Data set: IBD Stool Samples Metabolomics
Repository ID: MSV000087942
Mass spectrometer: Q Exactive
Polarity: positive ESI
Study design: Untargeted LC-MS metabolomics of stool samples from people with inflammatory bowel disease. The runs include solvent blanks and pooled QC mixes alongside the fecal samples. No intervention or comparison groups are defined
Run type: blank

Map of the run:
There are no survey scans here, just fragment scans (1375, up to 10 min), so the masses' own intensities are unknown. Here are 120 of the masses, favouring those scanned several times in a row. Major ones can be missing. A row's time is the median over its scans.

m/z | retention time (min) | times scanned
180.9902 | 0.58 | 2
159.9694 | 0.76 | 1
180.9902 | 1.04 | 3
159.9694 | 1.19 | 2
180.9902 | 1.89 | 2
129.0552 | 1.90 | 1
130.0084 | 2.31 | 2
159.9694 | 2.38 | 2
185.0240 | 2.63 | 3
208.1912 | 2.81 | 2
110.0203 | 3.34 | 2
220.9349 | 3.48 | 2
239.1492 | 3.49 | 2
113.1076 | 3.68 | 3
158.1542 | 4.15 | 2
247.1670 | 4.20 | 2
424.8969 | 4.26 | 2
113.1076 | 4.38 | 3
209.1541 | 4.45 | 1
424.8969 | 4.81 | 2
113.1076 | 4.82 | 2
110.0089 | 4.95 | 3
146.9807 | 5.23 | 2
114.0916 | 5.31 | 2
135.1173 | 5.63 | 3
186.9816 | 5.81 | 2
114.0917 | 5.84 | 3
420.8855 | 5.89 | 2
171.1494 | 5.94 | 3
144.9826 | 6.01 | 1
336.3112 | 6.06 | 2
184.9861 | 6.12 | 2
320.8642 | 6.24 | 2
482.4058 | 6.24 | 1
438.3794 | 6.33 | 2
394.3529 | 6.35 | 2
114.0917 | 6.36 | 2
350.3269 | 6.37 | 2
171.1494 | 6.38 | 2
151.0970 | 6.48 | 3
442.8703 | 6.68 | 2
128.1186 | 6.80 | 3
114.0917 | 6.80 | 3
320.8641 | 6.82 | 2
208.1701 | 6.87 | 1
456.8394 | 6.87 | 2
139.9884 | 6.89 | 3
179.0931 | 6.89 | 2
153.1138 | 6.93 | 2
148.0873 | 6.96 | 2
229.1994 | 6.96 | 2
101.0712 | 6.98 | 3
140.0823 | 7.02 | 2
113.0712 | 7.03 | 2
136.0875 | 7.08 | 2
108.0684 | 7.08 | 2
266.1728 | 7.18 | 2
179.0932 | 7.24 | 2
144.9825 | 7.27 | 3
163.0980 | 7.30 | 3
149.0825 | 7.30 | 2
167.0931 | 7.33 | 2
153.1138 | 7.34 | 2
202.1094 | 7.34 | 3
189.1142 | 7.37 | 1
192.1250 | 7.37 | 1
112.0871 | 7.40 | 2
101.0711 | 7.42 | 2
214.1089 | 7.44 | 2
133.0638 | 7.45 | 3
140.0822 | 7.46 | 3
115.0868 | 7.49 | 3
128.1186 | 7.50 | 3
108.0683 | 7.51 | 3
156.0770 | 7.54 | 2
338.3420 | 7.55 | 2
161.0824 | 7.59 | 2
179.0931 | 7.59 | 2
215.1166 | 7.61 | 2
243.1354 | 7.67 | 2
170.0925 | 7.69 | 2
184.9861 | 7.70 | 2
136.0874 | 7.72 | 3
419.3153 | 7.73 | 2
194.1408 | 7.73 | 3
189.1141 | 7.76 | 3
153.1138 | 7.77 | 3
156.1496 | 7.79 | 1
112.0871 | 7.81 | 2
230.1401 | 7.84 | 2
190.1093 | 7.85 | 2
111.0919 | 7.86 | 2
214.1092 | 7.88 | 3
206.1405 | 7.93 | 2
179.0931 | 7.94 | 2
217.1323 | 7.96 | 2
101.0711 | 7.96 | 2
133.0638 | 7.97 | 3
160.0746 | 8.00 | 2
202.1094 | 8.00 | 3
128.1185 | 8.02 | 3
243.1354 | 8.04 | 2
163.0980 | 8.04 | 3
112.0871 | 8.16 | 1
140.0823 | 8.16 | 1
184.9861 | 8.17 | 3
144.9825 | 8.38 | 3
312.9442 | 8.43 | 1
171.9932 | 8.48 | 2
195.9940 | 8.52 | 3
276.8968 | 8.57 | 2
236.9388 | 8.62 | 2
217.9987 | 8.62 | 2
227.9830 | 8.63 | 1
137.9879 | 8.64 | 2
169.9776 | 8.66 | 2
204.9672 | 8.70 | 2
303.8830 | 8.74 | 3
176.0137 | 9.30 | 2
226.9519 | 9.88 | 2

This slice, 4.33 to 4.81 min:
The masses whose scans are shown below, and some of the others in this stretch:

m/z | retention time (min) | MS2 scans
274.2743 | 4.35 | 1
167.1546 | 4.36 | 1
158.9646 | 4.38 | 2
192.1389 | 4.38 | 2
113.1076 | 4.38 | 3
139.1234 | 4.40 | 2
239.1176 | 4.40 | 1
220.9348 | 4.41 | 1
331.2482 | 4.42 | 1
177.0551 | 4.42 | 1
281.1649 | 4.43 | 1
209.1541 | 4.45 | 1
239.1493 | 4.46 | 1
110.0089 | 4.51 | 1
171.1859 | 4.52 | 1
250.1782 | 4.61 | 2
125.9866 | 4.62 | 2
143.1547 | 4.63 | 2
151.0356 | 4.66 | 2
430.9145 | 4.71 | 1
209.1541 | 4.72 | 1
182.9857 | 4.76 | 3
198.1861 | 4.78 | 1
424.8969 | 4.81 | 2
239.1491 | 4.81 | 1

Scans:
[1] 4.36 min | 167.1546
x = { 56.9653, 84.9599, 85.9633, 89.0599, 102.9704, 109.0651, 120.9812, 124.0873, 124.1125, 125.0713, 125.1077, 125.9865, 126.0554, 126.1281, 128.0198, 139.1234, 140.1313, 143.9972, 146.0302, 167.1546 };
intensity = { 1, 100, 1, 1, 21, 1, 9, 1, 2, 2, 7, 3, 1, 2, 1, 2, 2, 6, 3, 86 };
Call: Tentative composition C10H19N2+. The call may need more than this one scan. Much of the strong signal is not assigned to this ion.

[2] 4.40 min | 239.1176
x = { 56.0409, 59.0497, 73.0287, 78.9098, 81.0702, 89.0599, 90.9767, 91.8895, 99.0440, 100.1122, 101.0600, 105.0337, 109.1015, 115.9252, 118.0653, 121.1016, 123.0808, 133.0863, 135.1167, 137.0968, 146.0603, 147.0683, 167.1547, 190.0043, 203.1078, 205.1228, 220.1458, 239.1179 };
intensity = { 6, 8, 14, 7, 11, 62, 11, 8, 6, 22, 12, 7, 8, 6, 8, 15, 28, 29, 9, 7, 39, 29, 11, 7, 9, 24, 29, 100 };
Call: Tentative composition C15H15N2O+. This scan alone may not settle the call.

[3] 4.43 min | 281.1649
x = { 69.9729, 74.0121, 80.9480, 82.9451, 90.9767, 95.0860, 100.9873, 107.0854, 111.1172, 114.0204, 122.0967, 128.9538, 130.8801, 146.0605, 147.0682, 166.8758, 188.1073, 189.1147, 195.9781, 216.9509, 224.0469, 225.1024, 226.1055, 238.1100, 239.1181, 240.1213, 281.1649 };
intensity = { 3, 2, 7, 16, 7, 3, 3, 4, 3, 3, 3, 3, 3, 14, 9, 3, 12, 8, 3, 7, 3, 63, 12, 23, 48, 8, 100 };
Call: Tentative composition C18H21N2O+.
Annotated peaks:
- 281.1649 C18H21N2O+ (precursor)
- 239.1181 C15H15N2O+
- 238.1100 C15H14N2O+•
- 225.1024 C14H13N2O+
- 189.1147 C12H15NO+•
- 188.1073 C12H14NO+
- 147.0682 C9H9NO+•
- 146.0605 C9H8NO+
- 122.0967 C8H12N+
- 111.1172 C8H15+
- 107.0854 C8H11+
- 95.0860 C7H11+

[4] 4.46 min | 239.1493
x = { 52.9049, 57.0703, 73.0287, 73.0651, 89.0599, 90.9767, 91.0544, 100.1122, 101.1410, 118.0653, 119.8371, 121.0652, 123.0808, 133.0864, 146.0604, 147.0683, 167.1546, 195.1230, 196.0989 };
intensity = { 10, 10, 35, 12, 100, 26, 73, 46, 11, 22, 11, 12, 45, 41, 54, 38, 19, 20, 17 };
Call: Likely pentaethylene glycol, OCCOCCOCCOCCOCCO (C10H22O6, [M+H]+).
Candidates for C10H22O6 [M+H]+, with the chance of each:
- pentaethylene glycol, OCCOCCOCCOCCOCCO (0.70)
- none of these (0.30)
Annotated peaks:
- 195.1230 C8H19O5+
- 133.0864 C6H13O3+ (piece *CCOCCOCCO)
- 123.0808 C8H11O+
- 121.0652 C8H9O+
- 91.0544 C7H7+
- 89.0599 C4H9O2+ (piece *CCOCCO)
- 73.0651 C4H9O+
- 73.0287 C3H5O2+
- 57.0703 C4H9+

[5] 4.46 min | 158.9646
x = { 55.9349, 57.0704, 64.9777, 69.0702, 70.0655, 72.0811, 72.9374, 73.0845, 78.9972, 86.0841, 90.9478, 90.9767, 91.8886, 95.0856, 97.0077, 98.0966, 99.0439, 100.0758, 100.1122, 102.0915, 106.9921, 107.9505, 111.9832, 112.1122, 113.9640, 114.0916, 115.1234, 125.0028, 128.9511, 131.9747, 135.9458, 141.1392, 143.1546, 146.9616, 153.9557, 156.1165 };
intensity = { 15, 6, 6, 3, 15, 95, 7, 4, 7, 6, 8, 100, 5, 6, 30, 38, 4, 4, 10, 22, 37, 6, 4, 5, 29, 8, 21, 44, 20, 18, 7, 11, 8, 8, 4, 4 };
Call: No confident formula. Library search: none.

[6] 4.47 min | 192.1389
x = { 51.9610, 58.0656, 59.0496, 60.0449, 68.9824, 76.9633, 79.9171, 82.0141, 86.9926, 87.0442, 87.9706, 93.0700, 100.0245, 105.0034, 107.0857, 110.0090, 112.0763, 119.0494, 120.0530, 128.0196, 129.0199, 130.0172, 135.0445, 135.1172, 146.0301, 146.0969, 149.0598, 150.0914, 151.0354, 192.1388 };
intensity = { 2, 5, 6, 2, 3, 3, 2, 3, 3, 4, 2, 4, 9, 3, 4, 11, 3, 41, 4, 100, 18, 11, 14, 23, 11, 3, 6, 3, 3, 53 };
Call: Tentative composition C12H18NO+. Much of the strong signal is not assigned to this ion.

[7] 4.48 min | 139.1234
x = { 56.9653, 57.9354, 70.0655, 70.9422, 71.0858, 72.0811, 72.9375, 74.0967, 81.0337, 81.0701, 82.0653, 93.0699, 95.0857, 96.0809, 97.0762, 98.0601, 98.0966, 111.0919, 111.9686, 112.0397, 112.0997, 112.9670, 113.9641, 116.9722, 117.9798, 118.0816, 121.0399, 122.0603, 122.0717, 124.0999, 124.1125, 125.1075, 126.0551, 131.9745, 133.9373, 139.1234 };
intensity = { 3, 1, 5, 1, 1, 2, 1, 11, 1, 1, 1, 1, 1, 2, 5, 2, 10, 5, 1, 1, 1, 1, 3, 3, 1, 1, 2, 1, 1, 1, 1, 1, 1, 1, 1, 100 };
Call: Tentative composition C8H15N2+. This scan alone may not settle the call.
Annotated peaks:
- 139.1234 C8H15N2+ (precursor)
- 125.1075 C7H13N2+
- 111.0919 C6H11N2+
- 98.0966 C6H12N+
- 97.0762 C5H9N2+
- 96.0809 C6H10N+
- 95.0857 C7H11+
- 93.0699 C7H9+
- 82.0653 C5H8N+
- 81.0701 C6H9+
- 74.0967 C4H12N+
- 72.0811 C4H10N+
- 71.0858 C5H11+
- 70.0655 C4H8N+

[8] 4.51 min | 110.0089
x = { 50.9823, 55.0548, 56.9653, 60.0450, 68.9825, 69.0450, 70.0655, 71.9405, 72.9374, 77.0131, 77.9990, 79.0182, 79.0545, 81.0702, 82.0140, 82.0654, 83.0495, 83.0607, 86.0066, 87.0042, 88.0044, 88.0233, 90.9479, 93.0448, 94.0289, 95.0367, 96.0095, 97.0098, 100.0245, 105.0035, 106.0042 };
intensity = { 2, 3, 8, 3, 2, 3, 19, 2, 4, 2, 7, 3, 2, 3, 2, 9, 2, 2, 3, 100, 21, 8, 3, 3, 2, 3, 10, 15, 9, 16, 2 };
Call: Likely magnesium adduct ion: MgC3H4NO2+.

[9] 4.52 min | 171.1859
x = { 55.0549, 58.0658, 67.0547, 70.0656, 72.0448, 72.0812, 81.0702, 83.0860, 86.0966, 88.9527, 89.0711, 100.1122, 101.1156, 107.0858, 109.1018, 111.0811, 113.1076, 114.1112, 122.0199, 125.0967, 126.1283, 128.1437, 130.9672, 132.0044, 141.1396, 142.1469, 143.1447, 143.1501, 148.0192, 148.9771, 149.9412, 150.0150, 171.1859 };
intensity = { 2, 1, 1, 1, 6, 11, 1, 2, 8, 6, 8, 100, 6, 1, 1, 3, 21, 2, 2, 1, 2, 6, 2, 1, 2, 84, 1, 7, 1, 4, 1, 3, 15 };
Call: C10H23N2+; most likely C10H22N2 as [M+H]+. No structure assigned.
Candidates for C10H22N2 [M+H]+, with the chance of each:
- N,N,N',N'-tetraethylethene-1,2-diamine, CCN(C=CN(CC)CC)CC (0.17)
- none of these (0.83)
Annotated peaks:
- 171.1859 C10H23N2+ (precursor)
- 128.1437 C8H18N+
- 113.1076 C6H13N2+
- 100.1122 C6H14N+
- 86.0966 C5H12N+
- 72.0812 C4H10N+

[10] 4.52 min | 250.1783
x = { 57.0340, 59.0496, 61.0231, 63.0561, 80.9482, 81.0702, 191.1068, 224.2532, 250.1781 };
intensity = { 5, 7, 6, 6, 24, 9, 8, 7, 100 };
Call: Ion formula C13H25NNaO2+; adduct and structure open. Another ion of the same compound would help confirm this.

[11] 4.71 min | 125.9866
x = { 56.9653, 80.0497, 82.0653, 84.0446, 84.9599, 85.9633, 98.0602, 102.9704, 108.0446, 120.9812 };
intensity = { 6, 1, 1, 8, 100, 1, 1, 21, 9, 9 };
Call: Likely calcium adduct ion: CaC3H4NO2+.

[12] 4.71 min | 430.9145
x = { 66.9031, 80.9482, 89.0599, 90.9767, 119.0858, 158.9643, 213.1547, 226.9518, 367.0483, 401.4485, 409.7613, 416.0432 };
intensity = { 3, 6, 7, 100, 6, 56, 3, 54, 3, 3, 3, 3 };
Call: Reads as salt cluster ion.

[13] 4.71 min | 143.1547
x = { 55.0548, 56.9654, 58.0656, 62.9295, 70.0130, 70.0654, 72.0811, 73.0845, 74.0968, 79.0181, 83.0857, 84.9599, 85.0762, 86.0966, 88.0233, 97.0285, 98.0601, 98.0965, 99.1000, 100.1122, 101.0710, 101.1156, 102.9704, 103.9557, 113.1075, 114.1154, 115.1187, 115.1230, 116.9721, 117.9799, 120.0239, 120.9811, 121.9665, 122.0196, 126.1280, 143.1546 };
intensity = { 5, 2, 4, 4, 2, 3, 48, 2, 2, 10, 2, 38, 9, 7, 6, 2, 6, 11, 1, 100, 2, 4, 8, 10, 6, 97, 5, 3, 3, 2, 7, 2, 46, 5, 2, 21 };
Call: C8H19N2+; most likely C8H18N2 as [M+H]+. No structure assigned.
Annotated peaks:
- 143.1546 C8H19N2+ (precursor)
- 113.1075 C6H13N2+
- 100.1122 C6H14N+
- 98.0965 C6H12N+
- 86.0966 C5H12N+
- 85.0762 C4H9N2+
- 72.0811 C4H10N+
- 58.0656 C3H8N+
- 55.0548 C4H7+

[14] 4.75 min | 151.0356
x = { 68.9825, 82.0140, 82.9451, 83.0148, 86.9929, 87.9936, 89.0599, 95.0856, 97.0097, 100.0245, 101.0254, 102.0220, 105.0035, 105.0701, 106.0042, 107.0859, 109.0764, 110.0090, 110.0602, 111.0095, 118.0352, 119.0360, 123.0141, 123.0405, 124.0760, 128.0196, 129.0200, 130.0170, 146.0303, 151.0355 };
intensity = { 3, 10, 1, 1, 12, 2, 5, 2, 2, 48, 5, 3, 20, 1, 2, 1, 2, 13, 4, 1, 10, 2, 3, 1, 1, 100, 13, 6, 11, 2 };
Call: Likely magnesium adduct ion: MgC5H7N2O2+.

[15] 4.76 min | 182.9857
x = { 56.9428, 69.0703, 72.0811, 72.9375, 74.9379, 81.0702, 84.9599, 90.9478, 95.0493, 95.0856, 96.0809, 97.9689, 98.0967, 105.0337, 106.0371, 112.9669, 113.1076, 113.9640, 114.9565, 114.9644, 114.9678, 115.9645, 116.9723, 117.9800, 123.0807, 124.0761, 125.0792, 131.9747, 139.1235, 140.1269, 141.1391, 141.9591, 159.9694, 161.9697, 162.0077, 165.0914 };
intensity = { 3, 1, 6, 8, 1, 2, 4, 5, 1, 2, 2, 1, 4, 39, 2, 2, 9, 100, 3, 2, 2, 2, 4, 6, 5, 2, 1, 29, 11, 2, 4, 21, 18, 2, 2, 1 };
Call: Reads as inorganic or metal-containing ion.

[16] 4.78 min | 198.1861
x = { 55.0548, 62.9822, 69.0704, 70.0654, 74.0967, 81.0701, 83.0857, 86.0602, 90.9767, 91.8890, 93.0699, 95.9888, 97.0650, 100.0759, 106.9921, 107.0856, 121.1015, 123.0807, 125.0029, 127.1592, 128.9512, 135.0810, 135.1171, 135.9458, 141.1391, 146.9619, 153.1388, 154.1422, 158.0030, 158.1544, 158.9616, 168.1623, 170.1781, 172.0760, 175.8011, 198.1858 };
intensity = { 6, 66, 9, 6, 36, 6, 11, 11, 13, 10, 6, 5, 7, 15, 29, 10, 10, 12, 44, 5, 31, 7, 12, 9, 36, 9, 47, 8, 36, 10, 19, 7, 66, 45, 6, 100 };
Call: Small ions: 158.1544 C9H20NO+, 153.1388 C9H17N2+, 141.1391 C8H17N2+, 100.0759 C5H10NO+, 97.0650 C6H9O+, 86.0602 C4H8NO+, 83.0857 C6H11+, 81.0701 C6H9+, 74.0967 C4H12N+, 70.0654 C4H8N+, 69.0704 C5H9+, 55.0548 C4H7+. No confident formula. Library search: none.

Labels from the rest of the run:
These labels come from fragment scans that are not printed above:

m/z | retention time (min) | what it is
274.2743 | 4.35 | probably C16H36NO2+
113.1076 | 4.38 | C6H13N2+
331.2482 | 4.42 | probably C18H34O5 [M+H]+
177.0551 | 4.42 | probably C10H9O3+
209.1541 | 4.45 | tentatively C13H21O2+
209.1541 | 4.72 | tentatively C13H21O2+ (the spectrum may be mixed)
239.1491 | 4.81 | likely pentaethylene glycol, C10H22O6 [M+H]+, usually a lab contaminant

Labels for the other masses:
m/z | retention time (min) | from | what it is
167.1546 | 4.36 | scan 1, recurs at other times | tentatively C10H19N2+ (the spectrum may be mixed) (perhaps background, or a peak's tail)
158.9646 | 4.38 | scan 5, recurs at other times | unknown (perhaps background, or a peak's tail)
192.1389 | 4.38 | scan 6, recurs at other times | tentatively C12H18NO+ (the spectrum may be mixed) (perhaps background, or a peak's tail)
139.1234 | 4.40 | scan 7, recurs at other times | tentatively C8H15N2+ (perhaps background, or a peak's tail)
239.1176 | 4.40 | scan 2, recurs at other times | tentatively C15H15N2O+ (perhaps background, or a peak's tail)
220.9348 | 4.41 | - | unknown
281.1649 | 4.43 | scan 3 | tentatively C18H21N2O+
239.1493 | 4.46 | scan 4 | likely pentaethylene glycol, C10H22O6 [M+H]+, usually a lab contaminant
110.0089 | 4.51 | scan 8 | probably a magnesium adduct ion
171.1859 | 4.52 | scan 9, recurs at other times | probably C10H22N2 [M+H]+ (perhaps background, or a peak's tail)
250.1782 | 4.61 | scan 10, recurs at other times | probably C13H25NNaO2+ (perhaps background, or a peak's tail)
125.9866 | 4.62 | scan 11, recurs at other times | probably a calcium adduct ion (perhaps background, or a peak's tail)
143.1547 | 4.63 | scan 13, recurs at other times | probably C8H18N2 [M+H]+ (perhaps background, or a peak's tail)
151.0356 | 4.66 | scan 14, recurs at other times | probably a magnesium adduct ion (perhaps background, or a peak's tail)
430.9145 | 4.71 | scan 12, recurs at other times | probably a salt cluster ion (perhaps background, or a peak's tail)
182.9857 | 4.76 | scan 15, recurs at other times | probably an inorganic or metal-containing ion (perhaps background, or a peak's tail)
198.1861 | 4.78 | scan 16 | unknown
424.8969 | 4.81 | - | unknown